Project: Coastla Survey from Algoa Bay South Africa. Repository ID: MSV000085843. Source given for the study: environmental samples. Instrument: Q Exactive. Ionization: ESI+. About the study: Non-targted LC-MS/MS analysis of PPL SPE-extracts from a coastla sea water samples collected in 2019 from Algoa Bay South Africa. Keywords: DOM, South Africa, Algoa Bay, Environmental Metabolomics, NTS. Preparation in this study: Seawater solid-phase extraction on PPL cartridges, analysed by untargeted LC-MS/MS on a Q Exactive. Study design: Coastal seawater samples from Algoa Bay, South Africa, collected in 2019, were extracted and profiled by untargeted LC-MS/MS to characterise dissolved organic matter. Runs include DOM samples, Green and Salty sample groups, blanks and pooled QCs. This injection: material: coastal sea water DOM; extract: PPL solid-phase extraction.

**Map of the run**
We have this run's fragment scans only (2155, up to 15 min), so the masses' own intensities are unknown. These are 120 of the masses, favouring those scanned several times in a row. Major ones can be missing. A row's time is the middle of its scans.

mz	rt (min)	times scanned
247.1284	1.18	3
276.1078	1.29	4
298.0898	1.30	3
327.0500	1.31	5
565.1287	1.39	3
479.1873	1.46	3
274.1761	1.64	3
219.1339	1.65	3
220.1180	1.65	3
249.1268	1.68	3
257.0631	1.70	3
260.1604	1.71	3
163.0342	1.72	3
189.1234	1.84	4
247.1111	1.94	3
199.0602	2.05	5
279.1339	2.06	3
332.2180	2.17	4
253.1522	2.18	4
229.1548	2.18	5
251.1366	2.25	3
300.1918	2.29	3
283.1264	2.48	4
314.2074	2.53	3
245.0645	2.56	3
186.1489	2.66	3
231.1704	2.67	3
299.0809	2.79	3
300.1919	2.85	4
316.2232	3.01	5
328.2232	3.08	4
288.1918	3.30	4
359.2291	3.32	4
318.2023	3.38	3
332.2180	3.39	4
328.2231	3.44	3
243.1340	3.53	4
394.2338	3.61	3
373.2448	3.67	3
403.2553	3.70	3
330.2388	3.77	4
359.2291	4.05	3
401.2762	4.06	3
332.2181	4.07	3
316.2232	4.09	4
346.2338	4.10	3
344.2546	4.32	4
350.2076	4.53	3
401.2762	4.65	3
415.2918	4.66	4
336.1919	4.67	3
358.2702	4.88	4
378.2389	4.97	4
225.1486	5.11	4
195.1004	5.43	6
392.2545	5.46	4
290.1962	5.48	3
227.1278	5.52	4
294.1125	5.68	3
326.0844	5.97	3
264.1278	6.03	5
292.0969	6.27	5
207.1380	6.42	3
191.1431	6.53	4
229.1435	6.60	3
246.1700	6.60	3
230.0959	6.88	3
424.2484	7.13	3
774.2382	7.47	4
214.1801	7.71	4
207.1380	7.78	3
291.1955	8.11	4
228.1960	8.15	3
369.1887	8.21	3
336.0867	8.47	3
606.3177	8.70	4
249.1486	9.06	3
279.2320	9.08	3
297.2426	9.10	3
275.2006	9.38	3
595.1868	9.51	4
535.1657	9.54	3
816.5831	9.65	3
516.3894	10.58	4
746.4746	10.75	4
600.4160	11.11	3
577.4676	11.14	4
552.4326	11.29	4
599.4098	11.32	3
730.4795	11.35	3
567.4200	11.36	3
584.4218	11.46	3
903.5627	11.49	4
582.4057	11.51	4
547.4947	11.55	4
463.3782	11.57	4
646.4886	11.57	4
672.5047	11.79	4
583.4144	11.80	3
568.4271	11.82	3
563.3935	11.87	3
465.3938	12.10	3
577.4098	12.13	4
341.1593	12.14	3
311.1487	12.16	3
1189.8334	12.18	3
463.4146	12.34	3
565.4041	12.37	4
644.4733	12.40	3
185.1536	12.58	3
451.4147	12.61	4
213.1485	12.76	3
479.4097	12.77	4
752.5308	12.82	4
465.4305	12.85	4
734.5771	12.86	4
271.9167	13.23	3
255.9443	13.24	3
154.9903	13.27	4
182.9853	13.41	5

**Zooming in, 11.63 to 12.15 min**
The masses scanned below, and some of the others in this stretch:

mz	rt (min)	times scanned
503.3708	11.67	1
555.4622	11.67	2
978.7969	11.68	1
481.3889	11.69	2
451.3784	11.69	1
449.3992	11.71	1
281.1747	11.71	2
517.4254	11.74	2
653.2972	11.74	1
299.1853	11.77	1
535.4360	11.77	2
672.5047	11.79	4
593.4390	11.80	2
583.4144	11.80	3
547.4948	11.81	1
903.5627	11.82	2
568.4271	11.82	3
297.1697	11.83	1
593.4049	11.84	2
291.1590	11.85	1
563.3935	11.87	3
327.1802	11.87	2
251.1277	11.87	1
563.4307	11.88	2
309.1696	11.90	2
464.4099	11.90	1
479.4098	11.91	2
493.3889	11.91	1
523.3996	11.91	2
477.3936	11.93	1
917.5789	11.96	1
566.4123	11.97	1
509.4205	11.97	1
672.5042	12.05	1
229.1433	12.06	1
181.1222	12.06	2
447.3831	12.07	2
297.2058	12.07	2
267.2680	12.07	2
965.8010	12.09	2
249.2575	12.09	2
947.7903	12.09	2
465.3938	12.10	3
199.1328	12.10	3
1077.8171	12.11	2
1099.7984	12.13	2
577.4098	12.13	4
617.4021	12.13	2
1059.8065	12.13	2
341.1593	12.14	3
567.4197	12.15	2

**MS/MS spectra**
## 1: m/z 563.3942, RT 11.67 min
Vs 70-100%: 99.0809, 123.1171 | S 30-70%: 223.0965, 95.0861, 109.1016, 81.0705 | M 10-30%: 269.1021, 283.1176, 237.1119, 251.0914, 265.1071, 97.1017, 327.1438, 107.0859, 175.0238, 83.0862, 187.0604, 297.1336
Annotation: Best ion formula, uncertain: C33H55O7+.
Fragment ions:
- m/z 81.0705 C6H9+
- m/z 83.0862 C6H11+
- m/z 95.0861 C7H11+
- m/z 97.1017 C7H13+
- m/z 99.0809 C6H11O+
- m/z 107.0859 C8H11+
- m/z 109.1016 C8H13+
- m/z 123.1171 C9H15+
- m/z 175.0238 C6H7O6+
- m/z 187.0604 C8H11O5+
- m/z 223.0965 C12H15O4+
- m/z 237.1119 C13H17O4+
- m/z 251.0914 C13H15O5+
- m/z 265.1071 C14H17O5+
- m/z 269.1021 C13H17O6+
- m/z 283.1176 C14H19O6+
- m/z 297.1336 C15H21O6+
- m/z 327.1438 C16H23O7+

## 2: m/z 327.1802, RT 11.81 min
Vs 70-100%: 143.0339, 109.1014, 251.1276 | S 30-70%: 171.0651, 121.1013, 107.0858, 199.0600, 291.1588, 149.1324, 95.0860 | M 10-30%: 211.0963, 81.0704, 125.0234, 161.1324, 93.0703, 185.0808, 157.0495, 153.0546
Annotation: Likely formula C17H26O6 ([M+H]+, ion C17H27O6+).
Fragment ions:
- m/z 81.0704 C6H9+
- m/z 93.0703 C7H9+
- m/z 95.0860 C7H11+
- m/z 107.0858 C8H11+
- m/z 109.1014 C8H13+
- m/z 121.1013 C9H13+
- m/z 125.0234 C6H5O3+
- m/z 143.0339 C6H7O4+ (C11H20O2 lost)
- m/z 149.1324 C11H17+ (C6H10O6 lost)
- m/z 153.0546 C8H9O3+ (C9H18O3 lost)
- m/z 157.0495 C7H9O4+ (C10H18O2 lost)
- m/z 161.1324 C12H17+ (C5H10O6 lost)
- m/z 171.0651 C8H11O4+ (C9H16O2 lost)
- m/z 185.0808 C9H13O4+ (C8H14O2 lost)
- m/z 199.0600 C9H11O5+ (C8H16O lost)
- m/z 211.0963 C11H15O4+ (C6H12O2 lost)
- m/z 251.1276 C14H19O4+ (C3H8O2 lost)
- m/z 291.1588 C17H23O4+ (2 H2O lost)

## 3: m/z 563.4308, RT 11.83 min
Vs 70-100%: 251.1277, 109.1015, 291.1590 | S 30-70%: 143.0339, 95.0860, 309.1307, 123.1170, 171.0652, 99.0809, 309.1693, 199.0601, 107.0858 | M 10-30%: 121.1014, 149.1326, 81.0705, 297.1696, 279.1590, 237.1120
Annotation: Best ion formula, uncertain: C34H59O6+.
Fragment ions:
- m/z 81.0705 C6H9+
- m/z 95.0860 C7H11+
- m/z 99.0809 C6H11O+
- m/z 107.0858 C8H11+
- m/z 109.1015 C8H13+
- m/z 121.1014 C9H13+
- m/z 123.1170 C9H15+
- m/z 143.0339 C6H7O4+
- m/z 149.1326 C11H17+
- m/z 171.0652 C8H11O4+
- m/z 199.0601 C9H11O5+
- m/z 237.1120 C13H17O4+
- m/z 251.1277 C14H19O4+
- m/z 279.1590 C16H23O4+
- m/z 291.1590 C17H23O4+
- m/z 297.1696 C16H25O5+

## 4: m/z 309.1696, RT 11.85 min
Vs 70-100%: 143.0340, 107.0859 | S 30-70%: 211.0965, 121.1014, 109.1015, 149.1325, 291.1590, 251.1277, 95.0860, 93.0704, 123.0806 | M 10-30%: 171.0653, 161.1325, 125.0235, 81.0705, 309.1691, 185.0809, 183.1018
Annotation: Appears at about the same time as scan 2, and the two masses fit one molecule, C17H26O6, as [M+H]+ there and [M+H-H2O]+ here. So this ion is probably C17H25O5+.
Fragment ions:
- m/z 81.0705 C6H9+
- m/z 93.0704 C7H9+
- m/z 95.0860 C7H11+
- m/z 107.0859 C8H11+
- m/z 109.1015 C8H13+
- m/z 121.1014 C9H13+ (C8H12O5 lost)
- m/z 123.0806 C8H11O+ (C9H14O4 lost)
- m/z 125.0235 C6H5O3+ (C11H20O2 lost)
- m/z 143.0340 C6H7O4+ (C11H18O lost)
- m/z 149.1325 C11H17+ (C6H8O5 lost)
- m/z 161.1325 C12H17+ (C5H8O5 lost)
- m/z 171.0653 C8H11O4+ (C9H14O lost)
- m/z 183.1018 C10H15O3+ (C7H10O2 lost)
- m/z 185.0809 C9H13O4+ (C8H12O lost)
- m/z 211.0965 C11H15O4+ (C6H10O lost)
- m/z 251.1277 C14H19O4+ (C3H6O lost)
- m/z 291.1590 C17H23O4+ (H2O lost)
- m/z 309.1691 precursor

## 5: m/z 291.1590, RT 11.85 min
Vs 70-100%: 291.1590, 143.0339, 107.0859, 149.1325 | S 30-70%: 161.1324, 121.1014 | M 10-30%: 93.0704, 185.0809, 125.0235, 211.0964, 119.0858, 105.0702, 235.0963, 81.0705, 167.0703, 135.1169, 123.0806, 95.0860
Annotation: Elutes with scan 2, and the two masses fit one molecule, C17H26O6, as [M+H]+ there and [M+H-2H2O]+ here. That would make the ion C17H23O4+.
Fragment ions:
- m/z 81.0705 C6H9+
- m/z 93.0704 C7H9+ (C10H14O4 lost)
- m/z 95.0860 C7H11+ (C10H12O4 lost)
- m/z 105.0702 C8H9+ (C9H14O4 lost)
- m/z 107.0859 C8H11+ (C9H12O4 lost)
- m/z 119.0858 C9H11+ (C8H12O4 lost)
- m/z 121.1014 C9H13+ (C8H10O4 lost)
- m/z 123.0806 C8H11O+ (C9H12O3 lost)
- m/z 125.0235 C6H5O3+ (C11H18O lost)
- m/z 135.1169 C10H15+ (C7H8O4 lost)
- m/z 143.0339 C6H7O4+ (C11H16 lost)
- m/z 149.1325 C11H17+ (C6H6O4 lost)
- m/z 161.1324 C12H17+ (C5H6O4 lost)
- m/z 167.0703 C9H11O3+ (C8H12O lost)
- m/z 185.0809 C9H13O4+ (C8H10 lost)
- m/z 211.0964 C11H15O4+ (C6H8 lost)
- m/z 235.0963 C13H15O4+ (C4H8 lost)
- m/z 291.1590 precursor

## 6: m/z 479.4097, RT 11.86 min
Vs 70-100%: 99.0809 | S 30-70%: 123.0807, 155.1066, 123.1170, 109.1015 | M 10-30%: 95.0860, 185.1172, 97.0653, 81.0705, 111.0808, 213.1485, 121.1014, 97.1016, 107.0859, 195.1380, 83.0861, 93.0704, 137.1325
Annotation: Ion formula C30H55O4+; adduct and structure open.
Fragment ions:
- m/z 81.0705 C6H9+
- m/z 83.0861 C6H11+
- m/z 93.0704 C7H9+
- m/z 95.0860 C7H11+
- m/z 97.0653 C6H9O+
- m/z 97.1016 C7H13+
- m/z 99.0809 C6H11O+
- m/z 107.0859 C8H11+
- m/z 109.1015 C8H13+
- m/z 111.0808 C7H11O+
- m/z 121.1014 C9H13+
- m/z 123.0807 C8H11O+
- m/z 123.1170 C9H15+
- m/z 137.1325 C10H17+
- m/z 155.1066 C9H15O2+
- m/z 185.1172 C10H17O3+
- m/z 195.1380 C12H19O2+
- m/z 213.1485 C12H21O3+

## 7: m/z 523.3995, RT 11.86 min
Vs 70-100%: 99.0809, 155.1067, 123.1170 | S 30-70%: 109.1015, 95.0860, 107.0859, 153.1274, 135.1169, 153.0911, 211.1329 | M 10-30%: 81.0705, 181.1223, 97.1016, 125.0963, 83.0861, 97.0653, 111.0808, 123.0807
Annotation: Best ion formula, uncertain: C31H55O6+.
Fragment ions:
- m/z 81.0705 C6H9+
- m/z 83.0861 C6H11+
- m/z 95.0860 C7H11+
- m/z 97.0653 C6H9O+
- m/z 97.1016 C7H13+
- m/z 99.0809 C6H11O+
- m/z 107.0859 C8H11+
- m/z 109.1015 C8H13+
- m/z 111.0808 C7H11O+
- m/z 123.0807 C8H11O+
- m/z 123.1170 C9H15+
- m/z 125.0963 C8H13O+
- m/z 135.1169 C10H15+
- m/z 153.0911 C9H13O2+
- m/z 153.1274 C10H17O+
- m/z 155.1067 C9H15O2+
- m/z 181.1223 C11H17O2+
- m/z 211.1329 C12H19O3+

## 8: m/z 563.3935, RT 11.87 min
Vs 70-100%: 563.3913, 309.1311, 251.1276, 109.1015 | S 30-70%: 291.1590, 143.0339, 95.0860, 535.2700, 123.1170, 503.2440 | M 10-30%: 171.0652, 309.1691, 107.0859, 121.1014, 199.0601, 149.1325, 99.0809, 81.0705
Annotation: Low-mass fragments fit 149.1325 C11H17+, 123.1170 C9H15+, 121.1014 C9H13+, 109.1015 C8H13+, 107.0859 C8H11+, 99.0809 C6H11O+, 95.0860 C7H11+, 81.0705 C6H9+.

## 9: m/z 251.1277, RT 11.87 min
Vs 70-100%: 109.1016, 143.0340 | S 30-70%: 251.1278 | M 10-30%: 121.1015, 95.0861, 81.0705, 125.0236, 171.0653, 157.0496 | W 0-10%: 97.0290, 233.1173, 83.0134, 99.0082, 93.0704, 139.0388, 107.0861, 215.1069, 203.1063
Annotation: Ion formula C14H19O4+; adduct and structure open.
Fragment ions:
- m/z 81.0705 C6H9+ (C8H10O4 lost)
- m/z 83.0134 C4H3O2+ (C10H16O2 lost)
- m/z 93.0704 C7H9+ (C7H10O4 lost)
- m/z 95.0861 C7H11+ (C7H8O4 lost)
- m/z 97.0290 C5H5O2+ (C9H14O2 lost)
- m/z 99.0082 C4H3O3+ (C10H16O lost)
- m/z 109.1016 C8H13+ (C6H6O4 lost)
- m/z 121.1015 C9H13+ (C5H6O4 lost)
- m/z 125.0236 C6H5O3+ (C8H14O lost)
- m/z 143.0340 C6H7O4+ (C8H12 lost)
- m/z 157.0496 C7H9O4+ (C7H10 lost)
- m/z 171.0653 C8H11O4+ (C6H8 lost)
- m/z 233.1173 C14H17O3+ (H2O lost)
- m/z 251.1278 precursor

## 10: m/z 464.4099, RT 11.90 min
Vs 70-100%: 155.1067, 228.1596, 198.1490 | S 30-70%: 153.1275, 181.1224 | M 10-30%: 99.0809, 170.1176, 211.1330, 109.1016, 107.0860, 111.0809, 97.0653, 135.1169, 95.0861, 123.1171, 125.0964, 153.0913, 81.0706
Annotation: Best ion formula, uncertain: C29H54NO3+.
Fragment ions:
- m/z 81.0706 C6H9+
- m/z 95.0861 C7H11+
- m/z 97.0653 C6H9O+
- m/z 99.0809 C6H11O+
- m/z 107.0860 C8H11+
- m/z 109.1016 C8H13+
- m/z 111.0809 C7H11O+
- m/z 123.1171 C9H15+
- m/z 125.0964 C8H13O+
- m/z 135.1169 C10H15+
- m/z 153.0913 C9H13O2+
- m/z 153.1275 C10H17O+
- m/z 155.1067 C9H15O2+
- m/z 170.1176 C9H16NO2+
- m/z 181.1224 C11H17O2+
- m/z 198.1490 C11H20NO2+
- m/z 211.1330 C12H19O3+
- m/z 228.1596 C12H22NO3+

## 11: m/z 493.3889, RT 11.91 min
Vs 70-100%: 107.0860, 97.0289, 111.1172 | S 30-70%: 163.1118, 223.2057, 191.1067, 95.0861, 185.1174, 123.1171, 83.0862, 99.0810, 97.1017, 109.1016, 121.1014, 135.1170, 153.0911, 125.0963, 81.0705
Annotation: Best ion formula, uncertain: C30H53O5+.
Fragment ions:
- m/z 81.0705 C6H9+
- m/z 83.0862 C6H11+
- m/z 95.0861 C7H11+
- m/z 97.0289 C5H5O2+
- m/z 97.1017 C7H13+
- m/z 99.0810 C6H11O+
- m/z 107.0860 C8H11+
- m/z 109.1016 C8H13+
- m/z 111.1172 C8H15+
- m/z 121.1014 C9H13+
- m/z 123.1171 C9H15+
- m/z 125.0963 C8H13O+
- m/z 135.1170 C10H15+
- m/z 153.0911 C9H13O2+
- m/z 163.1118 C11H15O+
- m/z 185.1174 C10H17O3+
- m/z 191.1067 C12H15O2+
- m/z 223.2057 C15H27O+

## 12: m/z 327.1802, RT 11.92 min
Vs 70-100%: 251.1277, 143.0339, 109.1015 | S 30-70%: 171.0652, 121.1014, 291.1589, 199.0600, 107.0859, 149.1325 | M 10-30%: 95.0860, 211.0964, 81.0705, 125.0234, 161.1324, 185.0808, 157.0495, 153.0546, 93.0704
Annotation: Likely formula C17H26O6 ([M+H]+, ion C17H27O6+).
Fragment ions:
- m/z 81.0705 C6H9+
- m/z 93.0704 C7H9+
- m/z 95.0860 C7H11+
- m/z 107.0859 C8H11+
- m/z 109.1015 C8H13+
- m/z 121.1014 C9H13+
- m/z 125.0234 C6H5O3+
- m/z 143.0339 C6H7O4+ (C11H20O2 lost)
- m/z 149.1325 C11H17+ (C6H10O6 lost)
- m/z 153.0546 C8H9O3+ (C9H18O3 lost)
- m/z 157.0495 C7H9O4+ (C10H18O2 lost)
- m/z 161.1324 C12H17+ (C5H10O6 lost)
- m/z 171.0652 C8H11O4+ (C9H16O2 lost)
- m/z 185.0808 C9H13O4+ (C8H14O2 lost)
- m/z 199.0600 C9H11O5+ (C8H16O lost)
- m/z 211.0964 C11H15O4+ (C6H12O2 lost)
- m/z 251.1277 C14H19O4+ (C3H8O2 lost)
- m/z 291.1589 C17H23O4+ (2 H2O lost)

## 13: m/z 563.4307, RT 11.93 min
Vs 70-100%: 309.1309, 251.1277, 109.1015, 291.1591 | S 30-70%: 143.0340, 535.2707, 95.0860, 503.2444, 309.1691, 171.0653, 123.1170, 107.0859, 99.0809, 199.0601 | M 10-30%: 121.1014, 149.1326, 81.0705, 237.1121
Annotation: Likely formula C34H58O6 ([M+H]+, ion C34H59O6+).
Fragment ions:
- m/z 81.0705 C6H9+
- m/z 95.0860 C7H11+
- m/z 99.0809 C6H11O+
- m/z 107.0859 C8H11+
- m/z 109.1015 C8H13+
- m/z 121.1014 C9H13+
- m/z 123.1170 C9H15+
- m/z 143.0340 C6H7O4+
- m/z 149.1326 C11H17+
- m/z 171.0653 C8H11O4+
- m/z 199.0601 C9H11O5+
- m/z 237.1121 C13H17O4+
- m/z 251.1277 C14H19O4+
- m/z 291.1591 C17H23O4+

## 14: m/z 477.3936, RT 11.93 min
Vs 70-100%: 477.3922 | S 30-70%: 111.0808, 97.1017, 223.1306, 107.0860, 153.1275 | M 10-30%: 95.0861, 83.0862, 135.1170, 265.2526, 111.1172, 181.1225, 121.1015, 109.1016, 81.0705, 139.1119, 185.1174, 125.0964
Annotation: Best ion formula, uncertain: C30H53O4+. This scan alone may not settle the call.
Fragment ions:
- m/z 81.0705 C6H9+
- m/z 83.0862 C6H11+
- m/z 95.0861 C7H11+
- m/z 97.1017 C7H13+
- m/z 107.0860 C8H11+
- m/z 109.1016 C8H13+
- m/z 111.0808 C7H11O+
- m/z 111.1172 C8H15+
- m/z 121.1015 C9H13+
- m/z 125.0964 C8H13O+
- m/z 135.1170 C10H15+
- m/z 139.1119 C9H15O+
- m/z 153.1275 C10H17O+
- m/z 181.1225 C11H17O2+
- m/z 185.1174 C10H17O3+
- m/z 265.2526 C18H33O+
- m/z 477.3922 precursor

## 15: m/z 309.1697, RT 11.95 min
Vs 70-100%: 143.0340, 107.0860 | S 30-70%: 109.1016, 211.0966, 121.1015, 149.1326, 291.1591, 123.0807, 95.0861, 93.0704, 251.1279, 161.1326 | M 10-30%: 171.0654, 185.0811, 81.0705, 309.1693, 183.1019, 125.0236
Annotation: Comes out with scan 2, and the two masses fit one molecule, C17H26O6, as [M+H]+ there and [M+H-H2O]+ here. So this ion is probably C17H25O5+.
Fragment ions:
- m/z 81.0705 C6H9+
- m/z 93.0704 C7H9+
- m/z 95.0861 C7H11+
- m/z 107.0860 C8H11+
- m/z 109.1016 C8H13+
- m/z 121.1015 C9H13+ (C8H12O5 lost)
- m/z 123.0807 C8H11O+ (C9H14O4 lost)
- m/z 125.0236 C6H5O3+ (C11H20O2 lost)
- m/z 143.0340 C6H7O4+ (C11H18O lost)
- m/z 149.1326 C11H17+ (C6H8O5 lost)
- m/z 161.1326 C12H17+ (C5H8O5 lost)
- m/z 171.0654 C8H11O4+ (C9H14O lost)
- m/z 183.1019 C10H15O3+ (C7H10O2 lost)
- m/z 185.0811 C9H13O4+ (C8H12O lost)
- m/z 211.0966 C11H15O4+ (C6H10O lost)
- m/z 251.1279 C14H19O4+ (C3H6O lost)
- m/z 291.1591 C17H23O4+ (H2O lost)
- m/z 309.1693 precursor

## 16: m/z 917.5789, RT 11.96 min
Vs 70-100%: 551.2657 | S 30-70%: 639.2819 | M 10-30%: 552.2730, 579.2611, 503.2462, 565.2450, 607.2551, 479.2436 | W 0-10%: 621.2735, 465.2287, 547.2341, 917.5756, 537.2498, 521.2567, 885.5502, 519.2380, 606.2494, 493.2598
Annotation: Best ion formula, uncertain: C56H77N4O7+.
Fragment ions:
- m/z 479.2436 C29H35O6+
- m/z 503.2462 C32H31N4O2+
- m/z 519.2380 C31H35O7+
- m/z 521.2567 C32H33N4O3+
- m/z 537.2498 C32H33N4O4+
- m/z 547.2341 C33H31N4O4+
- m/z 551.2657 C33H35N4O4+
- m/z 552.2730 C30H38N3O7+
- m/z 565.2450 C33H33N4O5+
- m/z 579.2611 C34H35N4O5+
- m/z 606.2494 C37H36NO7+
- m/z 607.2551 C35H35N4O6+
- m/z 639.2819 C36H39N4O7+
- m/z 917.5756 precursor
Ranked candidates for C56H76N4O7 [M+H]+:
- C=Cc1c(C)c2cc3nc(c4c5nc(cc6[nH]c(cc1[nH]2)c(C)c6CC)C(C)=C5C(=O)OC4(OC)C(=O)OC)C(CCC(=O)OCC=C(C)CCCC(C)CCCC(C)CCCC(C)C)C3C: 0.27
- C=Cc1c2[nH]c(c1C)C=C1N=C(C(=C(O)C(=O)OC)C3=NC(=CC4=NC(=C2)C(C)=C4CC)C(C)=C3C(=O)OC)C(CCC(=O)OCC=C(C)CCCC(C)CCCC(C)CCCC(C)C)C1C: 0.04
- none of these: 0.69

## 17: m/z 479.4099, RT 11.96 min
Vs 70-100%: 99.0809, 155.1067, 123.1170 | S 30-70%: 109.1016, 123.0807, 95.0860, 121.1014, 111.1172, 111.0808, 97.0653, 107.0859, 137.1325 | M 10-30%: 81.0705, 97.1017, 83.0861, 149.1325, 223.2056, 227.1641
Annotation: Likely formula C30H54O4 ([M+H]+, ion C30H55O4+).
Fragment ions:
- m/z 81.0705 C6H9+
- m/z 83.0861 C6H11+
- m/z 95.0860 C7H11+
- m/z 97.0653 C6H9O+
- m/z 97.1017 C7H13+
- m/z 99.0809 C6H11O+
- m/z 107.0859 C8H11+
- m/z 109.1016 C8H13+
- m/z 111.0808 C7H11O+
- m/z 111.1172 C8H15+
- m/z 121.1014 C9H13+
- m/z 123.0807 C8H11O+
- m/z 123.1170 C9H15+
- m/z 137.1325 C10H17+
- m/z 149.1325 C11H17+
- m/z 155.1067 C9H15O2+
- m/z 223.2056 C15H27O+
- m/z 227.1641 C13H23O3+

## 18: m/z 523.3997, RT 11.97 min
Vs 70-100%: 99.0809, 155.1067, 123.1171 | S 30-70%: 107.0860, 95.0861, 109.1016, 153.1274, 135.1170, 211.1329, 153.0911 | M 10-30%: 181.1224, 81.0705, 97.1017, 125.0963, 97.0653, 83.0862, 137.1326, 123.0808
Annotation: Best ion formula, uncertain: C31H55O6+.
Fragment ions:
- m/z 81.0705 C6H9+
- m/z 83.0862 C6H11+
- m/z 95.0861 C7H11+
- m/z 97.0653 C6H9O+
- m/z 97.1017 C7H13+
- m/z 99.0809 C6H11O+
- m/z 107.0860 C8H11+
- m/z 109.1016 C8H13+
- m/z 123.0808 C8H11O+
- m/z 123.1171 C9H15+
- m/z 125.0963 C8H13O+
- m/z 135.1170 C10H15+
- m/z 137.1326 C10H17+
- m/z 153.0911 C9H13O2+
- m/z 153.1274 C10H17O+
- m/z 155.1067 C9H15O2+
- m/z 181.1224 C11H17O2+
- m/z 211.1329 C12H19O3+

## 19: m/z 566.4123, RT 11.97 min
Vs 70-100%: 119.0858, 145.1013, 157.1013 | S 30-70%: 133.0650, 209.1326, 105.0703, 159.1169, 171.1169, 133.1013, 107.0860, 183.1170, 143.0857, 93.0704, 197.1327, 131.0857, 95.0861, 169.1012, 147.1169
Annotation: Candidate ion formulas, none certain: C36H57NO2P+, score 0.13. Low-mass fragments fit 171.1169 C13H15+, 169.1012 C13H13+, 159.1169 C12H15+, 157.1013 C12H13+, 147.1169 C11H15+, 145.1013 C11H13+, 143.0857 C11H11+, 133.1013 C10H13+, 131.0857 C10H11+, 119.0858 C9H11+, 107.0860 C8H11+, 105.0703 C8H9+, 95.0861 C7H11+, 93.0704 C7H9+.

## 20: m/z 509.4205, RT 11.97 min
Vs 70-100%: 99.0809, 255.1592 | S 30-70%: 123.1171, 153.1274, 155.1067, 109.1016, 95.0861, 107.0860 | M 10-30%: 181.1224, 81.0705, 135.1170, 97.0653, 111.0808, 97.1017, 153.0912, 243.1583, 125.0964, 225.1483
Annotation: Best ion formula, uncertain: C31H57O5+.
Fragment ions:
- m/z 81.0705 C6H9+
- m/z 95.0861 C7H11+
- m/z 97.0653 C6H9O+
- m/z 97.1017 C7H13+
- m/z 99.0809 C6H11O+
- m/z 107.0860 C8H11+
- m/z 109.1016 C8H13+
- m/z 111.0808 C7H11O+
- m/z 123.1171 C9H15+
- m/z 125.0964 C8H13O+
- m/z 135.1170 C10H15+
- m/z 153.0912 C9H13O2+
- m/z 153.1274 C10H17O+
- m/z 155.1067 C9H15O2+
- m/z 181.1224 C11H17O2+
- m/z 225.1483 C13H21O3+
- m/z 255.1592 C14H23O4+

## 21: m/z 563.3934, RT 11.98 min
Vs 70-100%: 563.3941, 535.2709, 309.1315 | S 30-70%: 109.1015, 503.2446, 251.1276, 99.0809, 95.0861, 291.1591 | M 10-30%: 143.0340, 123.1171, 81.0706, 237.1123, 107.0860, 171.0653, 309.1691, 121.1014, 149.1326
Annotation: Low-mass fragments fit 149.1326 C11H17+, 143.0340 C6H7O4+, 123.1171 C9H15+, 121.1014 C9H13+, 109.1015 C8H13+, 107.0860 C8H11+, 99.0809 C6H11O+, 95.0861 C7H11+, 81.0706 C6H9+.

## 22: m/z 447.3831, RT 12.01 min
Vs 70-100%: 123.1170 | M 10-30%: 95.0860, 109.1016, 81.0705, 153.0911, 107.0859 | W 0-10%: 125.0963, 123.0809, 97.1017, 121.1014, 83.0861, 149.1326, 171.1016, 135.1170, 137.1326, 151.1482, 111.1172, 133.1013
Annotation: Ion formula C29H51O3+; adduct and structure open.
Fragment ions:
- m/z 81.0705 C6H9+
- m/z 83.0861 C6H11+
- m/z 95.0860 C7H11+
- m/z 97.1017 C7H13+
- m/z 107.0859 C8H11+
- m/z 109.1016 C8H13+
- m/z 121.1014 C9H13+
- m/z 123.0809 C8H11O+
- m/z 123.1170 C9H15+
- m/z 125.0963 C8H13O+
- m/z 135.1170 C10H15+
- m/z 137.1326 C10H17+
- m/z 149.1326 C11H17+
- m/z 151.1482 C11H19+
- m/z 153.0911 C9H13O2+
- m/z 171.1016 C9H15O3+

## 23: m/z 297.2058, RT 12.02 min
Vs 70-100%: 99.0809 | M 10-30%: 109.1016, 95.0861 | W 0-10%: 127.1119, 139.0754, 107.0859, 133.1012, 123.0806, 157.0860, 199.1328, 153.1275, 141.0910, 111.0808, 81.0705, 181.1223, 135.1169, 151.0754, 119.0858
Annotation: Ion formula C17H29O4+; adduct and structure open.
Fragment ions:
- m/z 95.0861 C7H11+
- m/z 99.0809 C6H11O+ (C11H18O3 lost)
- m/z 107.0859 C8H11+ (C9H18O4 lost)
- m/z 109.1016 C8H13+ (C9H16O4 lost)
- m/z 111.0808 C7H11O+ (C10H18O3 lost)
- m/z 123.0806 C8H11O+ (C9H18O3 lost)
- m/z 127.1119 C8H15O+ (C9H14O3 lost)
- m/z 133.1012 C10H13+ (C7H16O4 lost)
- m/z 139.0754 C8H11O2+ (C9H18O2 lost)
- m/z 141.0910 C8H13O2+ (C9H16O2 lost)
- m/z 153.1275 C10H17O+ (C7H12O3 lost)
- m/z 157.0860 C8H13O3+ (C9H16O lost)
- m/z 199.1328 C11H19O3+ (C6H10O lost)
Ranked candidates:
- 10-Deoxymethynolide, CCC1OC(=O)C(C)C(O)C(C)CC(C)C(=O)C=CC1C as [M+H]+: 0.07
- CCC1OC(=O)C(C)C(O)C(C)CC(C)C(=O)CC(O)C1C as [M+H-H2O]+: 0.04
- none of these: 0.89

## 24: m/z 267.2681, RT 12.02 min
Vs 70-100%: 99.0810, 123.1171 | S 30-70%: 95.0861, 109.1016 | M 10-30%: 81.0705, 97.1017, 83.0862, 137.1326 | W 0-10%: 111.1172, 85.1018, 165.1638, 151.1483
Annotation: Ion formula C18H35O+; adduct and structure open.
Fragment ions:
- m/z 81.0705 C6H9+ (C12H26O lost)
- m/z 83.0862 C6H11+ (C12H24O lost)
- m/z 85.1018 C6H13+ (C12H22O lost)
- m/z 95.0861 C7H11+ (C11H24O lost)
- m/z 97.1017 C7H13+ (C11H22O lost)
- m/z 99.0810 C6H11O+ (C12H24 lost)
- m/z 109.1016 C8H13+ (C10H22O lost)
- m/z 111.1172 C8H15+ (C10H20O lost)
- m/z 123.1171 C9H15+ (C9H20O lost)
- m/z 137.1326 C10H17+ (C8H18O lost)
- m/z 165.1638 C12H21+ (C6H14O lost)

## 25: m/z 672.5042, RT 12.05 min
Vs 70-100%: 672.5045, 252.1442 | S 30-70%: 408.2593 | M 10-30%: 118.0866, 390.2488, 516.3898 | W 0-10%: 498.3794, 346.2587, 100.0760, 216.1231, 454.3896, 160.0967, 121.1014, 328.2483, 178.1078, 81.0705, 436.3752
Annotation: Candidate ion formulas, none certain: C37H70NO9+, score 0.90. Top candidate: [M+H]+ of C37H69NO9. Assuming C37H70NO9+: peaks explained: 516.3898 C28H54NO7+, 498.3794 C28H52NO6+, 454.3896 C27H52NO4+, 408.2593 C19H38NO8+, 390.2488 C19H36NO7+, 346.2587 C18H36NO5+, 252.1442 C10H22NO6+, 216.1231 C10H18NO4+, 118.0866 C5H12NO2+, 100.0760 C5H10NO+.

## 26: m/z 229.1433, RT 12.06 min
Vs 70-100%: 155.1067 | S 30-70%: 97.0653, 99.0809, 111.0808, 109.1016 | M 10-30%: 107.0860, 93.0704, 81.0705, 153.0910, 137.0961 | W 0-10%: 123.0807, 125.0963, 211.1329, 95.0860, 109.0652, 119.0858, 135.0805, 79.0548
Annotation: Ion formula C12H21O4+; adduct and structure open.
Fragment ions:
- m/z 81.0705 C6H9+ (C6H12O4 lost)
- m/z 93.0704 C7H9+ (C5H12O4 lost)
- m/z 95.0860 C7H11+ (C5H10O4 lost)
- m/z 97.0653 C6H9O+ (C6H12O3 lost)
- m/z 99.0809 C6H11O+ (C6H10O3 lost)
- m/z 107.0860 C8H11+ (C4H10O4 lost)
- m/z 109.0652 C7H9O+ (C5H12O3 lost)
- m/z 109.1016 C8H13+ (C4H8O4 lost)
- m/z 111.0808 C7H11O+ (C5H10O3 lost)
- m/z 123.0807 C8H11O+ (C4H10O3 lost)
- m/z 125.0963 C8H13O+ (C4H8O3 lost)
- m/z 137.0961 C9H13O+ (C3H8O3 lost)
- m/z 153.0910 C9H13O2+ (C3H8O2 lost)
- m/z 155.1067 C9H15O2+ (C3H6O2 lost)
- m/z 211.1329 C12H19O3+ (H2O lost)

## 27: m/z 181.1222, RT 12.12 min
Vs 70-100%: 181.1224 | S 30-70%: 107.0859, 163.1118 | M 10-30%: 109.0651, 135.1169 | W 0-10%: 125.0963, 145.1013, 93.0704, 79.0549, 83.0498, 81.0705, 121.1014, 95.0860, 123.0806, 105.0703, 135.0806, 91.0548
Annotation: Tentative: Dihydroactinidiolide (C11H16O2, [M+H]+), CC1(C)CCCC2(C)OC(=O)C=C12, or a close isomer. Belongs to Organoheterocyclic compounds > Benzofurans.
Fragment ions:
- m/z 79.0549 C6H7+ (C5H10O2 lost)
- m/z 81.0705 C6H9+ (C5H8O2 lost)
- m/z 91.0548 C7H7+ (C4H10O2 lost)
- m/z 93.0704 C7H9+ (C4H8O2 lost)
- m/z 95.0860 C7H11+ (C4H6O2 lost)
- m/z 105.0703 C8H9+ (C3H8O2 lost)
- m/z 107.0859 C8H11+ (C3H6O2 lost)
- m/z 121.1014 C9H13+ (C2H4O2 lost)
- m/z 123.0806 C8H11O+ (C3H6O lost)
- m/z 135.1169 C10H15+ (CH2O2 lost)
- m/z 145.1013 C11H13+ (2 H2O lost)
- m/z 163.1118 C11H15O+ (H2O lost)
- m/z 181.1224 precursor

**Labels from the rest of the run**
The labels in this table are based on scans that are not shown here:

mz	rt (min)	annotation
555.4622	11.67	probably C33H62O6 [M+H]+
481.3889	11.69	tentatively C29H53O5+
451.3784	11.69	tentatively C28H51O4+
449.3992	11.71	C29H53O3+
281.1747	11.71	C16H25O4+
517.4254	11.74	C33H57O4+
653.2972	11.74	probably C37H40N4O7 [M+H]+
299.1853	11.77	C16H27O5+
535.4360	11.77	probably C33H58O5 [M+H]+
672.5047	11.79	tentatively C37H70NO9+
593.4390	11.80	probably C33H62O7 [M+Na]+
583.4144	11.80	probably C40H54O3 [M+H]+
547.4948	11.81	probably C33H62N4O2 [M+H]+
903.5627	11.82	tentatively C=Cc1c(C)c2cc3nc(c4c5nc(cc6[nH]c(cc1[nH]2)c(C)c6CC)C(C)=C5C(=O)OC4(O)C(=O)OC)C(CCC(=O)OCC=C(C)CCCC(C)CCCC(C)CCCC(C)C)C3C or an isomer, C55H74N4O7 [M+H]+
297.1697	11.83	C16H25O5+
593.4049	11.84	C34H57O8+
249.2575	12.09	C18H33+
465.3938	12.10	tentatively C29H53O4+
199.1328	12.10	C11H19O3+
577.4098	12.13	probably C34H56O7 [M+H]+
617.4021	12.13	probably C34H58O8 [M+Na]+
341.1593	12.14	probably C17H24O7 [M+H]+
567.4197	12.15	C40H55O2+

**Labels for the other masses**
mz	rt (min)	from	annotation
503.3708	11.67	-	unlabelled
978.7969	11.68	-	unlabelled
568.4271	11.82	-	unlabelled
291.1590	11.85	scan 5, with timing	probably [M+H-2H2O]+ of the molecule that gives 327.1802 (C17H26O6)
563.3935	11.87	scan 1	tentatively C33H55O7+
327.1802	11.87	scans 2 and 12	probably C17H26O6 [M+H]+
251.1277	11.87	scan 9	C14H19O4+
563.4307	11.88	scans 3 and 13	probably C34H58O6 [M+H]+
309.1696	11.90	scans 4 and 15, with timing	probably [M+H-H2O]+ of the molecule that gives 327.1802 (C17H26O6)
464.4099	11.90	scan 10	tentatively C29H54NO3+
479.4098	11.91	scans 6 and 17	probably C30H54O4 [M+H]+
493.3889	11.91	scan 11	tentatively C30H53O5+
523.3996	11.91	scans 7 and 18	tentatively C31H55O6+
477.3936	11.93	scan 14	tentatively C30H53O4+
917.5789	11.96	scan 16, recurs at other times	tentatively C56H77N4O7+ (perhaps background, or a peak's tail)
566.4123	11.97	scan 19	unlabelled
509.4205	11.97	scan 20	tentatively C31H57O5+
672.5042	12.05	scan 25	unlabelled
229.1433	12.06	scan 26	C12H21O4+
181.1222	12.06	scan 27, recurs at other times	tentatively Dihydroactinidiolide or an isomer, C11H16O2 [M+H]+ (perhaps background, or a peak's tail)
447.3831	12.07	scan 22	C29H51O3+
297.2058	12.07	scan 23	C17H29O4+
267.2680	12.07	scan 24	C18H35O+
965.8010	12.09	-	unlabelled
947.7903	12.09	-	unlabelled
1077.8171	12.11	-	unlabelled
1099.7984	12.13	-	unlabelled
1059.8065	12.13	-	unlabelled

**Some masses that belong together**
- At 11.87 min, 3 masses probably come from one molecule, C17H26O6: 327.1802 [M+H]+, 309.1696 [M+H-H2O]+ and 291.1590 [M+H-2H2O]+.